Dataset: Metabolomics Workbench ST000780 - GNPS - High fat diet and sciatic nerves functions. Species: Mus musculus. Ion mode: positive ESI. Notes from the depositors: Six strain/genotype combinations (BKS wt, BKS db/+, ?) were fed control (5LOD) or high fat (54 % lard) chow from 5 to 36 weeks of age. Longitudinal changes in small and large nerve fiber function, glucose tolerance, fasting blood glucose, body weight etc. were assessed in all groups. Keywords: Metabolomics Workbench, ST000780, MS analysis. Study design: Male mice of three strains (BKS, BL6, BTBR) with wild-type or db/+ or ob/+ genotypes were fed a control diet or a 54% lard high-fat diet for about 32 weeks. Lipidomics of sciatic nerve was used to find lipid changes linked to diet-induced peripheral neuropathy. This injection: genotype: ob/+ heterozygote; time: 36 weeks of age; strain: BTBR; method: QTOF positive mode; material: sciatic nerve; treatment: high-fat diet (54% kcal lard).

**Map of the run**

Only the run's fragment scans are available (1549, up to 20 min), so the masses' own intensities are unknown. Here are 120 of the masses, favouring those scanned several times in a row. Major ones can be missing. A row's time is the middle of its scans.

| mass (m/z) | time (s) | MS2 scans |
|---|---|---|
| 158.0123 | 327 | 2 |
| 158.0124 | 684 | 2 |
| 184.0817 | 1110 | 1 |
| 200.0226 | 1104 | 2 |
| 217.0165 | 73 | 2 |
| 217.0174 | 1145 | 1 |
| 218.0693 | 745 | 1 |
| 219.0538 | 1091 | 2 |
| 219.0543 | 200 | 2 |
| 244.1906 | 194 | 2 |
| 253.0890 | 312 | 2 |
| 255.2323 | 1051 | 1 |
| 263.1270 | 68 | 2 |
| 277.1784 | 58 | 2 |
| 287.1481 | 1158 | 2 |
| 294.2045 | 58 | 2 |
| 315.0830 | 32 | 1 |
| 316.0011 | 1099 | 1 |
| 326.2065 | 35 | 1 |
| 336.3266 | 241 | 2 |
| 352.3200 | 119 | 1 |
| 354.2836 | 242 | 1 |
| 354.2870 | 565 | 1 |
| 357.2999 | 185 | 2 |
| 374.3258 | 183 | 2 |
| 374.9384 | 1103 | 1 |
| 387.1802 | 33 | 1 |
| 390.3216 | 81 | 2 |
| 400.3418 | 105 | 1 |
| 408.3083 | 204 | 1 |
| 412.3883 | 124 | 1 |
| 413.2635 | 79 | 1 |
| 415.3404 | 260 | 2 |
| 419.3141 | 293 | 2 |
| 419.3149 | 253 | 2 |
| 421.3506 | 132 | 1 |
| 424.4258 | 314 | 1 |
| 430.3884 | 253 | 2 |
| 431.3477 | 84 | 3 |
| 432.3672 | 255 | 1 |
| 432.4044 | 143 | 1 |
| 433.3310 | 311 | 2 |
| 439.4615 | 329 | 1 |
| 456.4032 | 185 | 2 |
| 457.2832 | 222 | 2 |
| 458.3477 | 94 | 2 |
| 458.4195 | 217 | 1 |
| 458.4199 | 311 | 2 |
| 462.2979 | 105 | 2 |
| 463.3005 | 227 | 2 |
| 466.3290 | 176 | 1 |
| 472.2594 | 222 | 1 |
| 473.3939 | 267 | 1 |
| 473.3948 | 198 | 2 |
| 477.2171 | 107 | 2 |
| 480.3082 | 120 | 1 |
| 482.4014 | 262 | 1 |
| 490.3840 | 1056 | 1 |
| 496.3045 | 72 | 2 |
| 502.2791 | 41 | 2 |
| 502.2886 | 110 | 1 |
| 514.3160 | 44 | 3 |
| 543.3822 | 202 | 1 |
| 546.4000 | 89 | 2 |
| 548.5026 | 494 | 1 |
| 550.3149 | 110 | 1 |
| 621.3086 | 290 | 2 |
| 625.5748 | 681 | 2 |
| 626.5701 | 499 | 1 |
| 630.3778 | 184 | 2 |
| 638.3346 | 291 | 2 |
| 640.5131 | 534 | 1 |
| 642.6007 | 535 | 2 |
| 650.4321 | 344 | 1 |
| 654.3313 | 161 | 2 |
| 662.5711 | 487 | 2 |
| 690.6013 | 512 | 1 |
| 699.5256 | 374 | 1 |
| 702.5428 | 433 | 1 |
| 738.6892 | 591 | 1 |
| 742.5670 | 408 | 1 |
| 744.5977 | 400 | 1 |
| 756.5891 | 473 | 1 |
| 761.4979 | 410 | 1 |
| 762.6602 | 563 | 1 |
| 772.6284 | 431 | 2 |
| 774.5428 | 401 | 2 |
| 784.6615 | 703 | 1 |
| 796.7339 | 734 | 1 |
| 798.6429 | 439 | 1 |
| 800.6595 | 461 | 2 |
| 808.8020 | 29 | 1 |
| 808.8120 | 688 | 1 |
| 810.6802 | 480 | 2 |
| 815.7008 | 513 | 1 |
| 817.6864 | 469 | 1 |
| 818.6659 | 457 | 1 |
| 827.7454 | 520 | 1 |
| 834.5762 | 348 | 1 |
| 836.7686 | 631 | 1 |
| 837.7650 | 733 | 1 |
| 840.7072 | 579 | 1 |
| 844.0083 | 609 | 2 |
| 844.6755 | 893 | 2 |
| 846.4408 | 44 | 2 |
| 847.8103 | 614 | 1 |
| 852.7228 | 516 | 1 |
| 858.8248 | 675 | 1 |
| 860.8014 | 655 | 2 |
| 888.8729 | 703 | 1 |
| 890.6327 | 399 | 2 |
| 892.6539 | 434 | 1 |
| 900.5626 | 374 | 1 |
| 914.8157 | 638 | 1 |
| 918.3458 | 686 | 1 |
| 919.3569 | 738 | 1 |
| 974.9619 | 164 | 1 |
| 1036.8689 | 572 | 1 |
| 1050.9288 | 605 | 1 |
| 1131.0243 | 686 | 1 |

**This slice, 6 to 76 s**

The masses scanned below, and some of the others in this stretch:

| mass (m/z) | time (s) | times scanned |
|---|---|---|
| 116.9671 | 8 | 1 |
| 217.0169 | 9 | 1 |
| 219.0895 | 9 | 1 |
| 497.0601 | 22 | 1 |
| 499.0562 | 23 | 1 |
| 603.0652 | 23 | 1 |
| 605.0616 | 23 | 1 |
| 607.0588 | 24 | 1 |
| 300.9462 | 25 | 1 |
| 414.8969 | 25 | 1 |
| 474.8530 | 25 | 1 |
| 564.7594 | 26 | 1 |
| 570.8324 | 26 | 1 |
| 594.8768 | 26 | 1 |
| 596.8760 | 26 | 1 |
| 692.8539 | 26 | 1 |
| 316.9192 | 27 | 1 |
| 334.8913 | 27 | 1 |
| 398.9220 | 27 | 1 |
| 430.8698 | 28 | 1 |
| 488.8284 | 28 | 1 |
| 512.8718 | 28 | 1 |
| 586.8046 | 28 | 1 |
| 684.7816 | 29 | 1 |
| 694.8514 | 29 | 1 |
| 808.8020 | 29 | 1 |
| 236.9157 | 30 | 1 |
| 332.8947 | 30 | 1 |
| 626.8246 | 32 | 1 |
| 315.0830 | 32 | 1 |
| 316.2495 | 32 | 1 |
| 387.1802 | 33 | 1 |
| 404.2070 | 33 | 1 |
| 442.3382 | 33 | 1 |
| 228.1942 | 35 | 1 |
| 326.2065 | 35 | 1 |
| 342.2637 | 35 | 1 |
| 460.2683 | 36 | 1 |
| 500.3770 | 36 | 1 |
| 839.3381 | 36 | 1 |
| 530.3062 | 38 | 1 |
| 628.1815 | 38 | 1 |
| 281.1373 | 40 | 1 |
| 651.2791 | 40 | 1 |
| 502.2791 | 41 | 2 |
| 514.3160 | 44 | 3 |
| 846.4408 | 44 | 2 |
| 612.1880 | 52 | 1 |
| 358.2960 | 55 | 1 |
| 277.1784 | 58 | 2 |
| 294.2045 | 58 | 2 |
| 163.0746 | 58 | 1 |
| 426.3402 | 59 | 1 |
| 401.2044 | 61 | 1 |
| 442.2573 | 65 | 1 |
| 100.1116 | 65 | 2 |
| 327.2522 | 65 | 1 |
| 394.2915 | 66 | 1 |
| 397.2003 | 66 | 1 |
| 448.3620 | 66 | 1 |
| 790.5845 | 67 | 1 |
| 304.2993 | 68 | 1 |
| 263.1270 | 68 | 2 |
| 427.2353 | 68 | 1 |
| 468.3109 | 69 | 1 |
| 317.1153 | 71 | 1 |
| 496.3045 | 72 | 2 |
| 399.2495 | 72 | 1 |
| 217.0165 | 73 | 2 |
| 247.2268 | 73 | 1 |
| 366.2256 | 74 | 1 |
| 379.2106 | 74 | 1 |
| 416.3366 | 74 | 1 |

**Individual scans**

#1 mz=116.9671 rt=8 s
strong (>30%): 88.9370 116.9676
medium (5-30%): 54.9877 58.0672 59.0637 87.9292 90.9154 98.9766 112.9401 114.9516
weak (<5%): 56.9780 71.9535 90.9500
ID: Reads as inorganic or metal-containing ion.

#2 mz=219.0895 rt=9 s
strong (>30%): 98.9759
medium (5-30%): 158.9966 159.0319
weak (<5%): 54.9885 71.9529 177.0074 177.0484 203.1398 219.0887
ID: Reads as metal adduct ion.

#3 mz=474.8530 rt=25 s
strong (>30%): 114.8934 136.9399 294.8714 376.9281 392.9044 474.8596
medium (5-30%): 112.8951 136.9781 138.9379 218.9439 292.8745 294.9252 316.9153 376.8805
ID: Reads as inorganic or metal-containing ion.

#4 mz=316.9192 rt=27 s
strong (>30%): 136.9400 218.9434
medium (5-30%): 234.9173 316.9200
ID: Likely salt cluster ion: C4H9O8PNaK2+.

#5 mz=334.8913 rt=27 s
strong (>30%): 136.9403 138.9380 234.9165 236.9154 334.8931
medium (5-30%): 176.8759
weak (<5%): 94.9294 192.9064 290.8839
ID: Reads as inorganic or metal-containing ion.

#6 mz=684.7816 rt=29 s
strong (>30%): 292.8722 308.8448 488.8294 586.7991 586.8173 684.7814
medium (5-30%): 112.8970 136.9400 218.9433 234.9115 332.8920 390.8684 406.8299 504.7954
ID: Reads as inorganic or metal-containing ion.

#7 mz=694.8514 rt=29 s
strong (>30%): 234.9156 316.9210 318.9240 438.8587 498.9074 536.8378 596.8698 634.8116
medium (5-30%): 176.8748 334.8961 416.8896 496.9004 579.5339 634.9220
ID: Reads as inorganic or metal-containing ion. A better scan would help confirm this.

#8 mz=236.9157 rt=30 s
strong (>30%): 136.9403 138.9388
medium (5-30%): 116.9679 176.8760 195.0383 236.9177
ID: Reads as inorganic or metal-containing ion.

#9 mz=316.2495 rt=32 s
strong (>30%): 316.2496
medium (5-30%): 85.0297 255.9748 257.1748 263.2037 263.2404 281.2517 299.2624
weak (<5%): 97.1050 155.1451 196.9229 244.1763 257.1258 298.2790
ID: Tentative composition C17H34NO4+. A better scan would help confirm this.

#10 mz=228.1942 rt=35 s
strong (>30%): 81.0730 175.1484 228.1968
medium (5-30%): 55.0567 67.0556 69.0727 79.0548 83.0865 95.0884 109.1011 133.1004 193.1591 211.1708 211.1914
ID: Neutral losses: H2O + NH3 to 193.1591. Fragments with one fitting formula: 109.1011 C8H13+. Formula: undetermined. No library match.

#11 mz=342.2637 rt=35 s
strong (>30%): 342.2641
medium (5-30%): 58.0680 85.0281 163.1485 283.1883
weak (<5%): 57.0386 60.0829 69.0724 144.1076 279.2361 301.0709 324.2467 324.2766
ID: Ion formula C19H36NO4+; adduct and structure open.

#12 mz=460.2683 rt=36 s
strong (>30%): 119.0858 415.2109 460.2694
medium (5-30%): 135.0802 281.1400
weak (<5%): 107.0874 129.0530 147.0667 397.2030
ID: Tentative composition C26H38NO6+.
Annotated peaks:
  119.0858 C9H11+
  135.0802 C9H11O+
  281.1400 C15H21O5+
  415.2109 C24H31O6+
  460.2694 C26H38NO6+ precursor

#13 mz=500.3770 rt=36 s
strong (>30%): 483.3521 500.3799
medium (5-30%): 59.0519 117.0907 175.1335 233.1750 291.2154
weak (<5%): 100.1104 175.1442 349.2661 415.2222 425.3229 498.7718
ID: Tentatively PPG (8), CC(O)COC(C)COC(C)COC(C)COC(C)COC(C)COC(C)COC(C)CO or a related isomer (C24H50O9, [M+NH4]+).
Possible structures for C24H50O9 [M+NH4]+ (probability):
  PPG (8), CC(O)COC(C)COC(C)COC(C)COC(C)COC(C)COC(C)COC(C)CO (0.19)
  CC(O)COC(C)COC(C)COC(C)COCC(C)OCC(C)OCC(C)OCC(C)O (0.07)
  OCCCOCCCOCCCOCCCOCCCOCCCOCCCOCCCO (0.06)
  something else (0.68)
Annotated peaks:
  117.0907 C6H13O2+
  175.1335 C9H19O3+
  233.1750 C12H25O4+
  483.3521 C24H51O9+
  500.3799 C24H54NO9+ precursor

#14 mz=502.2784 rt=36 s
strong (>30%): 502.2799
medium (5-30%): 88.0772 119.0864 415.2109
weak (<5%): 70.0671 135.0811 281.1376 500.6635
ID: Fragments with one fitting formula: 135.0811 C9H11O+, 119.0864 C9H11+. Formula: undetermined. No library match.

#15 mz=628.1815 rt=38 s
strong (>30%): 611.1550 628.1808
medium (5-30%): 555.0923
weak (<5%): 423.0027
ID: Neutral losses: NH3 to 611.1550. Tentative formulas, best first: C32H32ClN3NaO7+, score 0.11. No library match.

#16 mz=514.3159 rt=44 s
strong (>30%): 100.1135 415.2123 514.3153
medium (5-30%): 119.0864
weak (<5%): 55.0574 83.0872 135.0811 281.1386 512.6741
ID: Fragments with one fitting formula: 135.0811 C9H11O+, 119.0864 C9H11+. Formula: undetermined. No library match.

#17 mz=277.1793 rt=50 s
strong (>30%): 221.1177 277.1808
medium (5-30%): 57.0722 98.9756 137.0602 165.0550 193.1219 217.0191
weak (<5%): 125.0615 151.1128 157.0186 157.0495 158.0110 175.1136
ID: Tentative composition C17H25O3+.
Annotated peaks:
  137.0602 C8H9O2+
  165.0550 C9H9O3+
  193.1219 C12H17O2+
  221.1177 C13H17O3+
  277.1808 C17H25O3+ precursor

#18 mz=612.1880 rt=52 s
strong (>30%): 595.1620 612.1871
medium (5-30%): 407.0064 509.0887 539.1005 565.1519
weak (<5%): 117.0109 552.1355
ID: Neutral losses: NH3 to 595.1620. Tentative formulas, best first: C20H39NO18P+, score 0.12. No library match.

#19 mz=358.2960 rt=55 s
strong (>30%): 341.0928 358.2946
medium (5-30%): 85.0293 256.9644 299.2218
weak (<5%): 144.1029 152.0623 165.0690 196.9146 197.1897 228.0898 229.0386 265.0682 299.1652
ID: Ion formula C20H40NO4+; adduct and structure open.

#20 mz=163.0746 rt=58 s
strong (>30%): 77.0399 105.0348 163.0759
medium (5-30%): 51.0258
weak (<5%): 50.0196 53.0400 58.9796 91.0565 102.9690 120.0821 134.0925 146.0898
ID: Tentative composition C10H11O2+. Possibly formed in the source.
Annotated peaks:
  105.0348 C7H5O+
  163.0759 C10H11O2+ precursor

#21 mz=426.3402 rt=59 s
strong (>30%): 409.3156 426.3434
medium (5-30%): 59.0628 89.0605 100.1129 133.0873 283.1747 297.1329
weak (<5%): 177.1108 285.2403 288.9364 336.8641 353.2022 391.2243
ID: Ion C21H48NO7+, likely [M+NH4]+ of C21H44O7; structure open. Class: Organooxygen compounds.
Possible structures for C21H44O7 [M+NH4]+ (probability):
  CCCCCCCCCOCCOCCOCCOCCOCCOCCO (0.45)
  something else (0.55)
Annotated peaks:
  89.0605 C4H9O2+
  283.1747 C12H27O7+
  409.3156 C21H45O7+
  426.3434 C21H48NO7+ precursor

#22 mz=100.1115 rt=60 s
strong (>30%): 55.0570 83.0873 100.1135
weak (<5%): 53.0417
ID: Tentative composition C6H14N+. A better scan would help confirm this.

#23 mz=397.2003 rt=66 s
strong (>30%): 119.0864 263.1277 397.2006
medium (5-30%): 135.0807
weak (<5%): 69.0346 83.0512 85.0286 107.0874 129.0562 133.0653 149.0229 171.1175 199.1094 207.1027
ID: Ion formula C24H29O5+; adduct and structure open.
Possible structures for C24H30O6 [M+H-H2O]+ (probability):
  Dimethyldibenzylidene sorbitol, Cc1ccc(C2OC3COC(c4ccc(C)c(C)c4)OC3C(C(O)CO)O2)cc1C (0.21)
  Cc1ccc(C)c(C2OC3COC(c4cc(C)ccc4C)OC3C(C(O)CO)O2)c1 (0.04)
  something else (0.75)
Annotated peaks:
  119.0864 C9H11+
  133.0653 C9H9O+
  135.0807 C9H11O+
  207.1027 C12H15O3+
  263.1277 C15H19O4+
  397.2006 C24H29O5+ precursor

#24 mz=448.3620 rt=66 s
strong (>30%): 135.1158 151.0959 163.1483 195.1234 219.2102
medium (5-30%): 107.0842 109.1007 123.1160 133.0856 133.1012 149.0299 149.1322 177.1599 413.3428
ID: Fragments with one fitting formula: 163.1483 C12H19+, 149.1322 C11H17+, 133.1012 C10H13+, 109.1007 C8H13+. Tentative formulas, best first: C24H50NO6+, score 0.50. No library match.

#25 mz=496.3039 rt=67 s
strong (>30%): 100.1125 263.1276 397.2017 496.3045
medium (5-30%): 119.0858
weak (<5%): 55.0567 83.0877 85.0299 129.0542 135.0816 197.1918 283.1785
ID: Fragments with one fitting formula: 119.0858 C9H11+, 100.1125 C6H14N+. Tentative formulas, best first: C30H42NO5+, score 0.36; C23H47NO8P+, score 0.22. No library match.

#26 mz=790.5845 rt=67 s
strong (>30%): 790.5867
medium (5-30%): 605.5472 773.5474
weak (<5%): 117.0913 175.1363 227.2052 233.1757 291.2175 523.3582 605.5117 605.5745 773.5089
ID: Tentative composition C39H84NO14+. A better scan would help confirm this.

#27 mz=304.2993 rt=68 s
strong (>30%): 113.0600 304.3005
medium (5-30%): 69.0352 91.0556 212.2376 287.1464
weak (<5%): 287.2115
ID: Ion formula C21H38N+; adduct and structure open. A better scan would help confirm this. Some main peaks are unassigned, so the spectrum may be mixed.

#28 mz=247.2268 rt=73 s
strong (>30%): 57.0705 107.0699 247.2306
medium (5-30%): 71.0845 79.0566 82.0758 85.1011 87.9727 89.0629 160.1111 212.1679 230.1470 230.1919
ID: Fragments with one fitting formula: 107.0699 C4H11O3+, 85.1011 C6H13+, 57.0705 C4H9+. Formula: undetermined. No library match.

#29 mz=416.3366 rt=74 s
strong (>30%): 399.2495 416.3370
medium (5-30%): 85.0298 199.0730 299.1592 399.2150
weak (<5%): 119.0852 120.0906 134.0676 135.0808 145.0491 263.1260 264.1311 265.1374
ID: Tentative composition C23H46NO5+.

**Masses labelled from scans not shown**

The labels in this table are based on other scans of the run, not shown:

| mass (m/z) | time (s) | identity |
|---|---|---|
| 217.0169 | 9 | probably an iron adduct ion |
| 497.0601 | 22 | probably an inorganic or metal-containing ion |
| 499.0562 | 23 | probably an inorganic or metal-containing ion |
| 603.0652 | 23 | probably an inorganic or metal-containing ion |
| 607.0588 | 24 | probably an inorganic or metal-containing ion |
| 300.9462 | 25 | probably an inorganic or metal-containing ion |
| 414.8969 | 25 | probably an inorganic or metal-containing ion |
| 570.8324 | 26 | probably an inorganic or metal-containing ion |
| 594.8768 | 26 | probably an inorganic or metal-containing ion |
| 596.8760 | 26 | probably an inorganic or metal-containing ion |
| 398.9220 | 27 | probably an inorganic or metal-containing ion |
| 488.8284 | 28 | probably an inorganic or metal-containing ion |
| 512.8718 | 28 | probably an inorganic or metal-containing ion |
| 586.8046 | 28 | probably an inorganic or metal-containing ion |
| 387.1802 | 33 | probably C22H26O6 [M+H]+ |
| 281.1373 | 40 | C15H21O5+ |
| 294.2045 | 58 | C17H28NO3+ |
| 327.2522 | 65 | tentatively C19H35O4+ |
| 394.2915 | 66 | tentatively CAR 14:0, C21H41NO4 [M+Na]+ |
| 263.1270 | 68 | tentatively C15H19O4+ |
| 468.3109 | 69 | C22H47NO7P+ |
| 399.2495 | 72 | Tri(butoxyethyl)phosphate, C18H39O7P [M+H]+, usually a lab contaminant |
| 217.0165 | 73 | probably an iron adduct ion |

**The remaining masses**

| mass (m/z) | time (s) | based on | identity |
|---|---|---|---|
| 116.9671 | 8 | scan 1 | probably an inorganic or metal-containing ion |
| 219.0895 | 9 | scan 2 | probably a metal adduct ion |
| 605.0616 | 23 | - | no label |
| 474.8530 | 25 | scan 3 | probably an inorganic or metal-containing ion |
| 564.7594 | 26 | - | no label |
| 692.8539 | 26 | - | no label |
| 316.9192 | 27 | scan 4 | probably a salt cluster ion |
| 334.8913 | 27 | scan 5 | probably an inorganic or metal-containing ion |
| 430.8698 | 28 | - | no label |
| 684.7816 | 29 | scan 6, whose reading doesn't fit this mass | no label |
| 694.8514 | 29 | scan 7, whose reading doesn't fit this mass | no label |
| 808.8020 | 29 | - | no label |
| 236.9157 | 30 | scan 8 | probably an inorganic or metal-containing ion |
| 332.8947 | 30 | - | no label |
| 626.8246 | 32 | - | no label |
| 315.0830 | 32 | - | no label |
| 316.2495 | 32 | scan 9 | tentatively C17H34NO4+ |
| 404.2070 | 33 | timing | probably [M+NH4]+ of the molecule that gives 387.1802 (C22H26O6) |
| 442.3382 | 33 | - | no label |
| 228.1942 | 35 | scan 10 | no label |
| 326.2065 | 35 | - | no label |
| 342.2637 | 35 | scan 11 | probably C19H36NO4+ |
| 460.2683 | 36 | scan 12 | tentatively C26H38NO6+ |
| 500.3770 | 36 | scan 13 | tentatively PPG (8) or an isomer, C24H50O9 [M+NH4]+, usually a lab contaminant |
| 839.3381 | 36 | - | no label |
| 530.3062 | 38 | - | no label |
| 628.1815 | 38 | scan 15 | no label |
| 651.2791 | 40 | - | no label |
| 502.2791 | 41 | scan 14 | no label |
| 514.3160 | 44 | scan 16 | no label |
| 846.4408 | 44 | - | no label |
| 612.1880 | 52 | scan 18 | no label |
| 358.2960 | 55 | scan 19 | probably C20H40NO4+ |
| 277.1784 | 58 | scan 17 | tentatively C17H25O3+ |
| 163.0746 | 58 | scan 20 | tentatively C10H11O2+ |
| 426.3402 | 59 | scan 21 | probably C21H44O7 [M+NH4]+ |
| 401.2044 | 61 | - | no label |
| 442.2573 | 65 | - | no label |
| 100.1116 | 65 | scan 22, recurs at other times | tentatively C6H14N+ (perhaps background, or a peak's tail) |
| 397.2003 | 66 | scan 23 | C24H29O5+ |
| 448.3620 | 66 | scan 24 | no label |
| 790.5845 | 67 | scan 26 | tentatively C39H84NO14+ |
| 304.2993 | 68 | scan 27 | probably C21H38N+ (the spectrum may be mixed) |
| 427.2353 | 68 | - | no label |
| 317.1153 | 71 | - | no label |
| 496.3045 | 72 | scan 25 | no label |
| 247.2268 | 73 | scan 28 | no label |
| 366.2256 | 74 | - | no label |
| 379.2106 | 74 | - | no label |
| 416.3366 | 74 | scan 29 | tentatively C23H46NO5+ |

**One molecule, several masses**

- At 33 s, 2 masses probably come from one molecule, C22H26O6: 387.1802 [M+H]+ and 404.2070 [M+NH4]+.